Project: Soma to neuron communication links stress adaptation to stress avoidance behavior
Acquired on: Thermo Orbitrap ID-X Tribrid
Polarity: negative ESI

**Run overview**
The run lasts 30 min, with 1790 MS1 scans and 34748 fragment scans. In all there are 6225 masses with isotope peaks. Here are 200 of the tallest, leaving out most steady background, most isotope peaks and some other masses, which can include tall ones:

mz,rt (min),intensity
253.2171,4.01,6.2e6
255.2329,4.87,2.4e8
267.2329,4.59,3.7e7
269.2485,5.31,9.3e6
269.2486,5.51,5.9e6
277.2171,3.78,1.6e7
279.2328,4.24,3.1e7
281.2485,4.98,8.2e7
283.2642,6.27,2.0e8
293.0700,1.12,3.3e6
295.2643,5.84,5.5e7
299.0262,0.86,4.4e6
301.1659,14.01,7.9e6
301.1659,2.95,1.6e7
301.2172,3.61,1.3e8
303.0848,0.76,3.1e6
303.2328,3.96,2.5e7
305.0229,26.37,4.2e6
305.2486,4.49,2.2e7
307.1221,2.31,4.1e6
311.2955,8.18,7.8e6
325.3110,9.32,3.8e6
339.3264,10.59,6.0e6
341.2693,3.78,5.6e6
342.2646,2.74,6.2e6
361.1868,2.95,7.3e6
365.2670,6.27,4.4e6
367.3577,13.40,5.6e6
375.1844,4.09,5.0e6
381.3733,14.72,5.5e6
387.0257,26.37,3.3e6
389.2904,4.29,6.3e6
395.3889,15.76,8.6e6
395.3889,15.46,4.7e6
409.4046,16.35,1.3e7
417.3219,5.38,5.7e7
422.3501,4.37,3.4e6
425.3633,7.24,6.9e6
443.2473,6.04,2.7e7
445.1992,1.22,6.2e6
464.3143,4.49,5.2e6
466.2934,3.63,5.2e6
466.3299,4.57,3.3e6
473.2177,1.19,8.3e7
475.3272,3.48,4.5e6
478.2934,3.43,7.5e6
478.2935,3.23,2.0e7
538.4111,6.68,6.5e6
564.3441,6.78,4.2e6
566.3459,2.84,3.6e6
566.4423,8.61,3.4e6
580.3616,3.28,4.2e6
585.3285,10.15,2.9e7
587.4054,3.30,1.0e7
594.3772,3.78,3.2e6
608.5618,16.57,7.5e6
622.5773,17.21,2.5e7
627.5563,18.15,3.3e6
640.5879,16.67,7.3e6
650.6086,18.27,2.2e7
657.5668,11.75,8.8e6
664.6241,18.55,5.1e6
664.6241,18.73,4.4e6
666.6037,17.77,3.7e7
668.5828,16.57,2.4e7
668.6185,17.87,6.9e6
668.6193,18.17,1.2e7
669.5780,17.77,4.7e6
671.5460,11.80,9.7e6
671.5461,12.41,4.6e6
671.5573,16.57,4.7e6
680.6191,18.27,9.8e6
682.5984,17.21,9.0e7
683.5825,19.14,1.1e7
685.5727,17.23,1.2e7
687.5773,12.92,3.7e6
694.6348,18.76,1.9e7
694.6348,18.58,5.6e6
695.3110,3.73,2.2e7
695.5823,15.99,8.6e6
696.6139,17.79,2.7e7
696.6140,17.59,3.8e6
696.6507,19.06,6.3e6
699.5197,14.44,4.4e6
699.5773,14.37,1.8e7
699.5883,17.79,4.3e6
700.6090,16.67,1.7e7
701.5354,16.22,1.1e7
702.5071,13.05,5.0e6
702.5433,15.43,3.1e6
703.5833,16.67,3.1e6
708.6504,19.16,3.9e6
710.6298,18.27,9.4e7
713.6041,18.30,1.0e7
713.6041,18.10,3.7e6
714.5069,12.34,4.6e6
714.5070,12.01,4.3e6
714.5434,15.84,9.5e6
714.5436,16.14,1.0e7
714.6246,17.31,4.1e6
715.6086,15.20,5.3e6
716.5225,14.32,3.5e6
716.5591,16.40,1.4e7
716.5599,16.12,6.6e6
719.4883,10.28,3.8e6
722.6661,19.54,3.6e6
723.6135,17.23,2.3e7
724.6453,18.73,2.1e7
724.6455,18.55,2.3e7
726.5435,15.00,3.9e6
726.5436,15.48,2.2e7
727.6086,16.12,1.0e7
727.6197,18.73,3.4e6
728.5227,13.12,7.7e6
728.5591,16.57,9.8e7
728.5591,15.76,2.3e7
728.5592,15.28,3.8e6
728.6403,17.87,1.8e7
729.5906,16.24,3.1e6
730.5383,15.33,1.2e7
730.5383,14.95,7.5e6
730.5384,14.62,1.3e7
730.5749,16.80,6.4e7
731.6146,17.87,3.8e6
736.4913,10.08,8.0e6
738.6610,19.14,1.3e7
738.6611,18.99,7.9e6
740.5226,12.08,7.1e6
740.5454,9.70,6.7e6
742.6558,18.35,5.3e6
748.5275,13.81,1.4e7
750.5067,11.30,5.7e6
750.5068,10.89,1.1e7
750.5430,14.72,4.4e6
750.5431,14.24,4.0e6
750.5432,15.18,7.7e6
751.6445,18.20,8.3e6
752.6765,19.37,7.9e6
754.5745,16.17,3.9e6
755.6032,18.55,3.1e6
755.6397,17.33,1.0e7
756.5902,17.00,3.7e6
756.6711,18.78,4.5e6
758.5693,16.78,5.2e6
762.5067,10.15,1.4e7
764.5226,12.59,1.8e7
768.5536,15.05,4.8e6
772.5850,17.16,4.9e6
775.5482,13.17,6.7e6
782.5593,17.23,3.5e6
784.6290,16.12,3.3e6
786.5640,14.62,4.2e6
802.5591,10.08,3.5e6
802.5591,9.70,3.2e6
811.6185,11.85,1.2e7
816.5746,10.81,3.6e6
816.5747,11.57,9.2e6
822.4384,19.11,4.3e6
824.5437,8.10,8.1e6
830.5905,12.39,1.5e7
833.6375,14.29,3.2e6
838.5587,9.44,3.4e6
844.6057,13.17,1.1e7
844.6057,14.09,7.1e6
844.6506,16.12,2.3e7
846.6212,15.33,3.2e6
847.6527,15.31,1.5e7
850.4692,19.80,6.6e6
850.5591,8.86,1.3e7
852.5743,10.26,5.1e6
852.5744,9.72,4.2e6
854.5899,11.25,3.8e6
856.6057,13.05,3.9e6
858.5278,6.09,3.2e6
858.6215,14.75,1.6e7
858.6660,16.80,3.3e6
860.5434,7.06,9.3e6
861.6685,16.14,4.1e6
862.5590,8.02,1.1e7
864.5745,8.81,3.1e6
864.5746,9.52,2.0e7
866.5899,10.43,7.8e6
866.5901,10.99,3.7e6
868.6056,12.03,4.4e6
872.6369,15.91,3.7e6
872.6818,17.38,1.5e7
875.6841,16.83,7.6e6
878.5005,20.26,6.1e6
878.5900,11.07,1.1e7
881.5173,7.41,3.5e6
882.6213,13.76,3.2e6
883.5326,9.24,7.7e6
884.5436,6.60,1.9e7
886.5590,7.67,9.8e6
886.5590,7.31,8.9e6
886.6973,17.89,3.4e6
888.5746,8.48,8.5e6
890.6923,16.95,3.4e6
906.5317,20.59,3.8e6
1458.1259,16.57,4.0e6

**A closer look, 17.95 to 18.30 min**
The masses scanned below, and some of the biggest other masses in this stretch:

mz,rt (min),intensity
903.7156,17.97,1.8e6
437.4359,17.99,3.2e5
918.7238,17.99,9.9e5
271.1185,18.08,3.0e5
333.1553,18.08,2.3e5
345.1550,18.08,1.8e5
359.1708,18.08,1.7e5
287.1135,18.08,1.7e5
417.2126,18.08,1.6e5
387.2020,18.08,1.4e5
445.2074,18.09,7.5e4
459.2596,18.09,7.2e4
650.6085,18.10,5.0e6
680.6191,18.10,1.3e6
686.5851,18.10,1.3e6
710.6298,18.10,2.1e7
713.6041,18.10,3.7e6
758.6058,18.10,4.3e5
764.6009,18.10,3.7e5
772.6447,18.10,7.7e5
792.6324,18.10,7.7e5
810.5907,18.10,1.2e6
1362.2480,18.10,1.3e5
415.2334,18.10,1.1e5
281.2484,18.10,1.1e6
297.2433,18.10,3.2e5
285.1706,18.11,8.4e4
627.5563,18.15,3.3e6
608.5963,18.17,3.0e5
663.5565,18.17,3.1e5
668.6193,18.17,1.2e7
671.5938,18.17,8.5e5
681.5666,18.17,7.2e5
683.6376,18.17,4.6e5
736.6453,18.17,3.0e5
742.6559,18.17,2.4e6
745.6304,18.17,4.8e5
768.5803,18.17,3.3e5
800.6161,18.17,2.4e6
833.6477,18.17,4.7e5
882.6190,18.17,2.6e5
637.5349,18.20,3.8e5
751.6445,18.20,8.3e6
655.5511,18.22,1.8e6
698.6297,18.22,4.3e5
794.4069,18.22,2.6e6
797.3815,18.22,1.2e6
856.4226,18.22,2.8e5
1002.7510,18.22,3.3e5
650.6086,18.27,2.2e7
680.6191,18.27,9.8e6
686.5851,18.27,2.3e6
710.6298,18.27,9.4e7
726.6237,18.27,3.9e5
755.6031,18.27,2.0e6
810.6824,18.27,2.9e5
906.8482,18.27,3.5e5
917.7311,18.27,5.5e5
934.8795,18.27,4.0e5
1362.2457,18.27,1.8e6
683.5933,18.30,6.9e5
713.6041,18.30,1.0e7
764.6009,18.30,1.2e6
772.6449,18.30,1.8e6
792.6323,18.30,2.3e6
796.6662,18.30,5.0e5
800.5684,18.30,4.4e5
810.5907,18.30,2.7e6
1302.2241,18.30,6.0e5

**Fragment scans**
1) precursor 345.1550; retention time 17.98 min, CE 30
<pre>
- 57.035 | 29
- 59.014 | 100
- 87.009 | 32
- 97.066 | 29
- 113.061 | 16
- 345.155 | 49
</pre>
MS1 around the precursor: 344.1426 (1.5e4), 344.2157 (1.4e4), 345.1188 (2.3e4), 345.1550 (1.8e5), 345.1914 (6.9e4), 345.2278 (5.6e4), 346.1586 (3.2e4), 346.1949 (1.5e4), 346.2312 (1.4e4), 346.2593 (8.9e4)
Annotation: Composition C16H25O8-; not identified further. (p = 0.97).
Annotated peaks: 345.155 precursor; 113.061 C6H9O2-; 97.066 C6H9O-; 87.009 C3H3O3-; 59.014 C2H3O2-; 57.035 C3H5O-

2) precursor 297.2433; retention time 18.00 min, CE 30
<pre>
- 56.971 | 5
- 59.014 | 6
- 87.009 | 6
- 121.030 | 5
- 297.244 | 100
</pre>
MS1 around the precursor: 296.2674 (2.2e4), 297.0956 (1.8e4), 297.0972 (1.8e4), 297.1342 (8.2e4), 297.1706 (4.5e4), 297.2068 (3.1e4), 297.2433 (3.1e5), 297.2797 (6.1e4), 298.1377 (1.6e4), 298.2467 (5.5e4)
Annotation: Composition C18H33O3-; not identified further. (p = 0.91).
Annotated peaks: 297.244 precursor; 87.009 C3H3O3-; 59.014 C2H3O2-

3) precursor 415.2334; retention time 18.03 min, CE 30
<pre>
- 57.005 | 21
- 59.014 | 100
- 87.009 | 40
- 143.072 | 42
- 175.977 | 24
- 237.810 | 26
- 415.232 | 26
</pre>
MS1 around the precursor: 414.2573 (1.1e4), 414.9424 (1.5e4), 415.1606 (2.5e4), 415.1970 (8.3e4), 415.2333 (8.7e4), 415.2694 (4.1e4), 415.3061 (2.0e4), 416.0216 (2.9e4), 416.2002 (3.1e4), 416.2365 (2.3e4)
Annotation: Composition C21H35O8-; not identified further. (p = 0.98).
Annotated peaks: 415.232 precursor; 143.072 C7H11O3-; 87.009 C3H3O3-; 59.014 C2H3O2-

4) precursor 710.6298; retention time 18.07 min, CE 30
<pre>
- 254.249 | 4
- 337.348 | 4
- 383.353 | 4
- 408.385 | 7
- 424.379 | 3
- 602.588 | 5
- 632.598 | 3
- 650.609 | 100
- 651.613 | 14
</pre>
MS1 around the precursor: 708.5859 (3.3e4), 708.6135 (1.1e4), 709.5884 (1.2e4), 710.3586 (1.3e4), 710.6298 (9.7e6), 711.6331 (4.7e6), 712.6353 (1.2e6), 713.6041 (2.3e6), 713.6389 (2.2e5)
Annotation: Composition C43H84NO6-; not identified further. (p = 1.00).
Annotated peaks: 650.609 C41H80NO4- loss of C2H4O2; 602.588 C40H76NO2-; 408.385 C26H50NO2-; 337.348 C23H45O-

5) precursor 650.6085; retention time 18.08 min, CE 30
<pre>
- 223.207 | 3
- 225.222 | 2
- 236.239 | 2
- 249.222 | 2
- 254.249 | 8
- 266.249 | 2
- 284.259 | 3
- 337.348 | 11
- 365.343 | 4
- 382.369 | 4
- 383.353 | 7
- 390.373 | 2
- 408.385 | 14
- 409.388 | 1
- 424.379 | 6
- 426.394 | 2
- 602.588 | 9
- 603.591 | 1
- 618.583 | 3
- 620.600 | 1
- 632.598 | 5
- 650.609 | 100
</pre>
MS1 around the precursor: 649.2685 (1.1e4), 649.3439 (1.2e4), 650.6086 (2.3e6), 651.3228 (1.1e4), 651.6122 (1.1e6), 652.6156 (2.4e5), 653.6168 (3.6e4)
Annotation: Comes out with scan 4, and the two masses fit one molecule, C41H81NO4, as [M+CH3COO]- there and [M-H]- here. That would make the ion C41H80NO4-.
Annotated peaks: 650.609 precursor; 632.598 C41H78NO3- loss of H2O; 620.600 C40H78NO3- loss of CH2O; 618.583 C40H76NO3- loss of CH4O; 602.588 C40H76NO2- loss of CH4O2; 426.394 C26H52NO3-; 424.379 C26H50NO3-; 408.385 C26H50NO2-; 390.373 C26H48NO-; 383.353 C24H47O3-; 382.369 C24H48NO2-; 365.343 C24H45O2-; 337.348 C23H45O-; 284.259 C17H34NO2-; 266.249 C17H32NO-; 254.249 C16H32NO-; 249.222 C17H29O-; 236.239 C16H30N-; 225.222 C15H29O-; 223.207 C15H27O-

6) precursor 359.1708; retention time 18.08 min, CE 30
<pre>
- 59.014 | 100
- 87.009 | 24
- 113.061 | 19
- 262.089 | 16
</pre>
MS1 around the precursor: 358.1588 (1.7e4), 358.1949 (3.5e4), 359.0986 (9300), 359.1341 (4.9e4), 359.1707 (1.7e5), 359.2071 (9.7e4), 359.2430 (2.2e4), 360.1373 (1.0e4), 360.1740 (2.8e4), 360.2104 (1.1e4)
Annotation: Composition C17H27O8-; not identified further. (p = 0.93).
Annotated peaks: 113.061 C6H9O2-; 87.009 C3H3O3-; 59.014 C2H3O2-

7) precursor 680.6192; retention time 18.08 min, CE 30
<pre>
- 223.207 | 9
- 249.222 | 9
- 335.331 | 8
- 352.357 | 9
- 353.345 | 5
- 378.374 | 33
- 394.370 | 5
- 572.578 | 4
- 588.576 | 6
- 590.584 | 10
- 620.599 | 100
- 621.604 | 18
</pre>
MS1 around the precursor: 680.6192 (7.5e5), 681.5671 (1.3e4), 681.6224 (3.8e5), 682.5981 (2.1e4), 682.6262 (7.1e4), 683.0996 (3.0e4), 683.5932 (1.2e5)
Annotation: Composition C42H82NO5-; not identified further. (p = 1.00). Class: Sphingolipids.
Annotated peaks: 620.599 C40H78NO3- loss of C2H4O2; 572.578 C39H74NO-; 378.374 C25H48NO-; 335.331 C23H43O-; 249.222 C17H29O-; 223.207 C15H27O-

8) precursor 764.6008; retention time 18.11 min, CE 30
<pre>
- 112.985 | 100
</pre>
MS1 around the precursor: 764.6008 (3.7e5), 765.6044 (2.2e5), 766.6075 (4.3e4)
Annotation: Comes out with scan 4, and together they fit one molecule, C41H81NO4, as [M+CH3COO]- there and [M+CF3COO]- here. [M+CF3COO]- of Cer 41:1;O3, C41H81NO4. This ion alone may not settle the call. (p = 0.90).
Annotated peaks: 112.985 C2F3O2-

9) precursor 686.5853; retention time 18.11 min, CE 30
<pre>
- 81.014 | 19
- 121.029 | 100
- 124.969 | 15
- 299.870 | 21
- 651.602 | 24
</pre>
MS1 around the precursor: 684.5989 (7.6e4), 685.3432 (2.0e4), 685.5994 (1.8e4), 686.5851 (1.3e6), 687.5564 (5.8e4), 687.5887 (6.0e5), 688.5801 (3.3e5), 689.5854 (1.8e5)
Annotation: Comes out with scan 8, and together they fit one molecule, C41H81NO4, as [M+CF3COO]- there and [M+Cl]- here. [M+Cl]- of Cer 41:1;O3, C41H81NO4. This ion alone may not settle the call. (p = 0.90).
Annotated peaks: 121.029 C7H5O2-

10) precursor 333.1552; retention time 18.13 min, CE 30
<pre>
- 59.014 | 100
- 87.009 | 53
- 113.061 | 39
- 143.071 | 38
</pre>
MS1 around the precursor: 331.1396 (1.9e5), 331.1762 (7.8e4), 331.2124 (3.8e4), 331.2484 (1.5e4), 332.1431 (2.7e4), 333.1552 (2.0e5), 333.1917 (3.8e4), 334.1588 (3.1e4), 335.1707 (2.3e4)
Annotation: Tentative composition C15H25O8-. (p = 0.62).
Annotated peaks: 143.071 C7H11O3-; 113.061 C6H9O2-; 87.009 C3H3O3-; 59.014 C2H3O2-

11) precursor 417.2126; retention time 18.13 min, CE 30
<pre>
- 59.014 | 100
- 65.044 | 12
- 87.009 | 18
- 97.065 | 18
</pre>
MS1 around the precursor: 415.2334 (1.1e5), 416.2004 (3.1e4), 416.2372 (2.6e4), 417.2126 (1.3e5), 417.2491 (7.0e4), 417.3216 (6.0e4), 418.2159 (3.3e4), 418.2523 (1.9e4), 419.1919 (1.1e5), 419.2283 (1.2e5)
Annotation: Composition C20H33O9-; not identified further. A better scan would help confirm this. (p = 0.95).
Annotated peaks: 97.065 C6H9O-; 87.009 C3H3O3-; 59.014 C2H3O2-

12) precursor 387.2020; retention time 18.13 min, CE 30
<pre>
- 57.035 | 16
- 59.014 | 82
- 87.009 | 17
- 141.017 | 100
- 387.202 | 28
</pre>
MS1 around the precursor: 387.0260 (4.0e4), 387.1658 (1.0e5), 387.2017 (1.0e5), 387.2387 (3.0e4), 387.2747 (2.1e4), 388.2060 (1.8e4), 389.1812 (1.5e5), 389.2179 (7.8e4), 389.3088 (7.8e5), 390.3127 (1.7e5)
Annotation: Tentative composition C19H31O8-. (p = 0.57) The spectrum may be mixed.
Annotated peaks: 387.202 precursor; 87.009 C3H3O3-; 59.014 C2H3O2-; 57.035 C3H5O-

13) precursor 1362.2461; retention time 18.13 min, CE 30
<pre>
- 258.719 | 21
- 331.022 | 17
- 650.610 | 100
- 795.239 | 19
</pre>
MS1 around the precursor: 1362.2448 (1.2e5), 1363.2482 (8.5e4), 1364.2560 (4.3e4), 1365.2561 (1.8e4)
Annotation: Tentative composition C84H165N2O10-. This ion alone may not settle the call. Some main peaks are unassigned, so the spectrum may be mixed.

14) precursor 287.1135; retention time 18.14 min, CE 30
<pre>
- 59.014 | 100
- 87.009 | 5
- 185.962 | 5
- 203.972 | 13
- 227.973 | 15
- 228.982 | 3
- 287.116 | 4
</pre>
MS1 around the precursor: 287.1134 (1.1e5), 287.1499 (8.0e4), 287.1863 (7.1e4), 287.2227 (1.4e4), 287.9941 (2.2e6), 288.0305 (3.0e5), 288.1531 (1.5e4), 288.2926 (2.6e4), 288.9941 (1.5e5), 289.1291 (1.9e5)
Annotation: Tentative composition C13H19O7-. (p = 0.56) The spectrum may be mixed.
Annotated peaks: 287.116 precursor; 87.009 C3H3O3-; 59.014 C2H3O2-

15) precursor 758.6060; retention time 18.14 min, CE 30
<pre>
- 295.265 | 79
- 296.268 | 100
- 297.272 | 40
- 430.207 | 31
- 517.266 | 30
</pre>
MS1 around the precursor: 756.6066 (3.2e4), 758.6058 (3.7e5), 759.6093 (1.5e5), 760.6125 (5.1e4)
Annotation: Tentative composition C43H85NO7P-. Some main peaks are unassigned, so the spectrum may be mixed.

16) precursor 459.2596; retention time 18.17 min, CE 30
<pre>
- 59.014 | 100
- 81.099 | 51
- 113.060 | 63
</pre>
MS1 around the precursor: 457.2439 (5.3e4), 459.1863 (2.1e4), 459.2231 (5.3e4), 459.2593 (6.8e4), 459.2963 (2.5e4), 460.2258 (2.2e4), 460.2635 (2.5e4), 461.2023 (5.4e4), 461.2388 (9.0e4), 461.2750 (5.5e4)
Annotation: Tentative composition C23H39O9-. A better scan would help confirm this. (p = 0.71) The spectrum may be mixed.
Annotated peaks: 113.060 C6H9O2-; 59.014 C2H3O2-

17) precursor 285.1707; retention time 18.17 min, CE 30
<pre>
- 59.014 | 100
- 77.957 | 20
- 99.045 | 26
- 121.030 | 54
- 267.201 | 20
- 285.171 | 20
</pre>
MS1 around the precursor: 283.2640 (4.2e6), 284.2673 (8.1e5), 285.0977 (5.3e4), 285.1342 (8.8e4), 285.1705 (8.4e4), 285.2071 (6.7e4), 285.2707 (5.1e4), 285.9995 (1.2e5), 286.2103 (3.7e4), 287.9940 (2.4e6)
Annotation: Tentative composition C15H25O5-. (p = 0.77) The spectrum may be mixed.
Annotated peaks: 285.171 precursor; 121.030 C7H5O2-; 99.045 C5H7O2-; 59.014 C2H3O2-

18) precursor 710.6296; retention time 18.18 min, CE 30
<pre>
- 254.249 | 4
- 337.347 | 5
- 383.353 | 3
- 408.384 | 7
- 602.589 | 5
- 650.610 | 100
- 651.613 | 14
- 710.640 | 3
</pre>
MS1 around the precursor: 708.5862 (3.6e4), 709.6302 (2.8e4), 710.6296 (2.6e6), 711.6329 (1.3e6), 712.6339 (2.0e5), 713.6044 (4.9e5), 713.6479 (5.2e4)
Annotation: Composition C43H84NO6-; not identified further. (p = 1.00).
Annotated peaks: 650.610 C41H80NO4- loss of C2H4O2; 602.589 C40H76NO2-; 408.384 C26H50NO2-; 337.347 C23H45O-

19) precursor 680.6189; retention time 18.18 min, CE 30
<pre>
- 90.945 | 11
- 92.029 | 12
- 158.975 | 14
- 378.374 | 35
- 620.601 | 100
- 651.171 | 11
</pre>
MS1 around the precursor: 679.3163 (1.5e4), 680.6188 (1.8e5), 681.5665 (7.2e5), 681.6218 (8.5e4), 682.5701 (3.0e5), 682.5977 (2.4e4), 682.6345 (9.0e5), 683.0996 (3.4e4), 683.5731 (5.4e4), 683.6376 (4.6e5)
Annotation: Composition C42H82NO5-; not identified further.

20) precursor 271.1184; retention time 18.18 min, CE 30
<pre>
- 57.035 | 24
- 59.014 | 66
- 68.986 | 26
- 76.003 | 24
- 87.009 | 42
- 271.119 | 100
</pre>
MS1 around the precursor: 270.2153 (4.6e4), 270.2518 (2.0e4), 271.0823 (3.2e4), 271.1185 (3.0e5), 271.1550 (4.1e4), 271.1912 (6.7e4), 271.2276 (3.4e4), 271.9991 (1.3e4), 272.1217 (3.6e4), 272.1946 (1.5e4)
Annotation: Tentative composition C13H19O6-. (p = 0.89).
Annotated peaks: 271.119 precursor; 87.009 C3H3O3-; 59.014 C2H3O2-; 57.035 C3H5O-

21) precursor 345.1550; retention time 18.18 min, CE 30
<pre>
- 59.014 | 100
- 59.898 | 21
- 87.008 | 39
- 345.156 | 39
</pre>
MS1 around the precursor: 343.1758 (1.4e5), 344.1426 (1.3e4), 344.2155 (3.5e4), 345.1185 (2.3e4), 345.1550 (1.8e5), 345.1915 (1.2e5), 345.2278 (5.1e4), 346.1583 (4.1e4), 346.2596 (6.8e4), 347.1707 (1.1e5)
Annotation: Composition C16H25O8-; not identified further. (p = 0.92).
Annotated peaks: 345.156 precursor; 87.008 C3H3O3-; 59.014 C2H3O2-

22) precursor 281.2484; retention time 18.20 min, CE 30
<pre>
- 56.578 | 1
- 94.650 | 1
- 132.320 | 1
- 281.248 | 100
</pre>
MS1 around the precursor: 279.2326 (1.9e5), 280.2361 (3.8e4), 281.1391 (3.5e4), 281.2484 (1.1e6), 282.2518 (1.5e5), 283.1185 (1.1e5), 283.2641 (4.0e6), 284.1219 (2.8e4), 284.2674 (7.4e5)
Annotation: Tentative composition C18H33O2-. A better scan would help confirm this.

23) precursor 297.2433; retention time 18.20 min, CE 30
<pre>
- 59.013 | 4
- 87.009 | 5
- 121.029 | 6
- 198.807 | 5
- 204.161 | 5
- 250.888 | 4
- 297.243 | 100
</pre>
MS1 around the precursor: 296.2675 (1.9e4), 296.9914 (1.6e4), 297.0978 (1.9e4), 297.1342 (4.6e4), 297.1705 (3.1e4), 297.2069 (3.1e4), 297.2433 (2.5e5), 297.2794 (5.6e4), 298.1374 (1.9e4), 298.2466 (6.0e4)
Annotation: Tentative composition C18H33O3-.

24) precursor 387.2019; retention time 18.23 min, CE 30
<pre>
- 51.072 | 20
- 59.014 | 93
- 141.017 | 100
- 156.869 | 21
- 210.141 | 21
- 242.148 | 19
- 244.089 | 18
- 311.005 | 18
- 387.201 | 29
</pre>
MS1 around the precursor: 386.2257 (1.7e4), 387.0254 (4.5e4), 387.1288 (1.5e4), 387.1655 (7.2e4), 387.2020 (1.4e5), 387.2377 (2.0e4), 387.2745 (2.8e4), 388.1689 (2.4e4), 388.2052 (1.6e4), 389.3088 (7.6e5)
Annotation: Tentative composition C19H31O8-. A better scan would help confirm this. Some main peaks are unassigned, so the spectrum may be mixed. The spectrum may be mixed.

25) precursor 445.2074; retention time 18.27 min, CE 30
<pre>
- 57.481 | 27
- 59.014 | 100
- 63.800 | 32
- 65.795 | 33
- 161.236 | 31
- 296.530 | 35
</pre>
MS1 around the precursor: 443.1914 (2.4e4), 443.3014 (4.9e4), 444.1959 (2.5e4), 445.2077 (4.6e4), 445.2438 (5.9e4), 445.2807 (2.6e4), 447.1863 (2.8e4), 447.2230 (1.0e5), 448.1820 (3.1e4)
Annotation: Tentative composition C21H33O10-. This ion alone may not settle the call. Some main peaks are unassigned, so the spectrum may be mixed. The spectrum may be mixed.

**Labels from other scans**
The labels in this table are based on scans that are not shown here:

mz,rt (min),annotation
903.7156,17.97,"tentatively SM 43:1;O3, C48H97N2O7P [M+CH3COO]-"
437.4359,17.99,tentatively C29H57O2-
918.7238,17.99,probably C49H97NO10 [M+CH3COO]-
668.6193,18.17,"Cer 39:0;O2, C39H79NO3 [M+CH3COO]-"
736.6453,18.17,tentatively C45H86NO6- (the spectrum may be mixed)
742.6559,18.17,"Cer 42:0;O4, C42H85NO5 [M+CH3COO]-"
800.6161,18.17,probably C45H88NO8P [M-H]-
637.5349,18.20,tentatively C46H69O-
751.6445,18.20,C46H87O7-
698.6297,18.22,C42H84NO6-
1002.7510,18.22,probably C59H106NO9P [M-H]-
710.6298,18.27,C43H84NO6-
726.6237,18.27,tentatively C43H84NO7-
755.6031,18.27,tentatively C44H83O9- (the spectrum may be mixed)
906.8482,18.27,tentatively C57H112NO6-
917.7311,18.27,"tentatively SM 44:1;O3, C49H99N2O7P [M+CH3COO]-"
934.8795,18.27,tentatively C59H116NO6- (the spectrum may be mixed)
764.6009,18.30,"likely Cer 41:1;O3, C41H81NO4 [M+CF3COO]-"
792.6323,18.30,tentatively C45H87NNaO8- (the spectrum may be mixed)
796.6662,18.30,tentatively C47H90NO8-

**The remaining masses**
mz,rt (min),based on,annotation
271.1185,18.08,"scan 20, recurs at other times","tentatively C13H19O6- (perhaps background, or a peak's tail)"
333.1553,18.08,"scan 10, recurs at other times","tentatively C15H25O8- (perhaps background, or a peak's tail)"
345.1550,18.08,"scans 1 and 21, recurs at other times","C16H25O8- (perhaps background, or a peak's tail)"
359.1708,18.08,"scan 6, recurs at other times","C17H27O8- (perhaps background, or a peak's tail)"
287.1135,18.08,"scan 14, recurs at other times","tentatively C13H19O7- (the spectrum may be mixed) (perhaps background, or a peak's tail)"
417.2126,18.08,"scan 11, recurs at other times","probably C20H33O9- (perhaps background, or a peak's tail)"
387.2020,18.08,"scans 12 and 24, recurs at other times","tentatively C19H31O8- (the spectrum may be mixed) (perhaps background, or a peak's tail)"
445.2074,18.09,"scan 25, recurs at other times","tentatively C21H33O10- (the spectrum may be mixed) (perhaps background, or a peak's tail)"
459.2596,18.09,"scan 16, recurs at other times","tentatively C23H39O9- (the spectrum may be mixed) (perhaps background, or a peak's tail)"
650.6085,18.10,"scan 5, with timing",probably [M-H]- of the molecule that gives 686.5851 (likely Cer 41:1;O3)
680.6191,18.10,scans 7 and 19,C42H82NO5-
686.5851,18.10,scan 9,"likely Cer 41:1;O3, C41H81NO4 [M+Cl]-"
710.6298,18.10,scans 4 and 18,C43H84NO6-
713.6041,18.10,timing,probably [M+NO3]- of the molecule that gives 686.5851 (likely Cer 41:1;O3)
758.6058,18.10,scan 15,tentatively C43H85NO7P- (the spectrum may be mixed)
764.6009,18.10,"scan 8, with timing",probably [M+CF3COO]- of the molecule that gives 686.5851 (likely Cer 41:1;O3)
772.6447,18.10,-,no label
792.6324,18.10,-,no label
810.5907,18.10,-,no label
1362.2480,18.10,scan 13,tentatively C84H165N2O10- (the spectrum may be mixed)
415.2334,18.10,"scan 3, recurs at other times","C21H35O8- (perhaps background, or a peak's tail)"
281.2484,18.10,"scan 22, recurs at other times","tentatively C18H33O2- (perhaps background, or a peak's tail)"
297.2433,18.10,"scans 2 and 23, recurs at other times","C18H33O3- (perhaps background, or a peak's tail)"
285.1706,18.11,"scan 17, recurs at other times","tentatively C15H25O5- (the spectrum may be mixed) (perhaps background, or a peak's tail)"
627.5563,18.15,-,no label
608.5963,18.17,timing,probably [M-H]- of the molecule that gives 668.6193 (Cer 39:0;O2)
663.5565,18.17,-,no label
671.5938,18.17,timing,probably [M+NO3]- of the molecule that gives 668.6193 (Cer 39:0;O2)
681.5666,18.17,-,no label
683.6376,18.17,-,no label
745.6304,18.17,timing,probably [M+NO3]- of the molecule that gives 742.6559 (Cer 42:0;O4)
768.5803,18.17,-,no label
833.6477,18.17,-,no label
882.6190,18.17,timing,probably [M-H+CH3COONa]- of the molecule that gives 800.6161 (C45H88NO8P)
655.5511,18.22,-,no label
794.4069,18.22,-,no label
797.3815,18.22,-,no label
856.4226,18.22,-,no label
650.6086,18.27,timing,probably [M-H]- of the molecule that gives 764.6009 (likely Cer 41:1;O3)
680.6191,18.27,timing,probably [M-H]- of the molecule that gives 726.6237 (tentatively C42H83NO5)
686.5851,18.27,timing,probably [M+Cl]- of the molecule that gives 764.6009 (likely Cer 41:1;O3)
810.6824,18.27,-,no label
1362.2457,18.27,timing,probably [2M-H]- of the molecule that gives 726.6237 (tentatively C42H83NO5)
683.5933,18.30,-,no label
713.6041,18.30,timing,probably [M+NO3]- of the molecule that gives 764.6009 (likely Cer 41:1;O3)
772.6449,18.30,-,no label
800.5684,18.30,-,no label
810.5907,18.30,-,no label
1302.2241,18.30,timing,probably [2M-H]- of the molecule that gives 764.6009 (likely Cer 41:1;O3)

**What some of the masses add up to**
- At 18.10 min, 4 masses probably come from one molecule, likely Cer 41:1;O3 (C41H81NO4): 686.5851 [M+Cl]-, 650.6085 [M-H]-, 713.6041 [M+NO3]- and 764.6009 [M+CF3COO]-.
- At 18.17 min, 3 masses probably come from one molecule, Cer 39:0;O2 (C39H79NO3): 668.6193 [M+CH3COO]-, 608.5963 [M-H]- and 671.5938 [M+NO3]-.
- At 18.17 min, 2 masses probably come from one molecule, Cer 42:0;O4 (C42H85NO5): 742.6559 [M+CH3COO]- and 745.6304 [M+NO3]-.
- At 18.17 min, 2 masses probably come from one molecule, C45H88NO8P: 800.6161 [M-H]- and 882.6190 [M-H+CH3COONa]-.
- At 18.27 min, 3 masses probably come from one molecule, C42H83NO5: 726.6237 [M+HCOO]-, 680.6191 [M-H]- and 1362.2457 [2M-H]-.
- At 18.30 min, 5 masses probably come from one molecule, likely Cer 41:1;O3 (C41H81NO4): 764.6009 [M+CF3COO]-, 650.6086 [M-H]-, 686.5851 [M+Cl]-, 713.6041 [M+NO3]- and 1302.2241 [2M-H]-.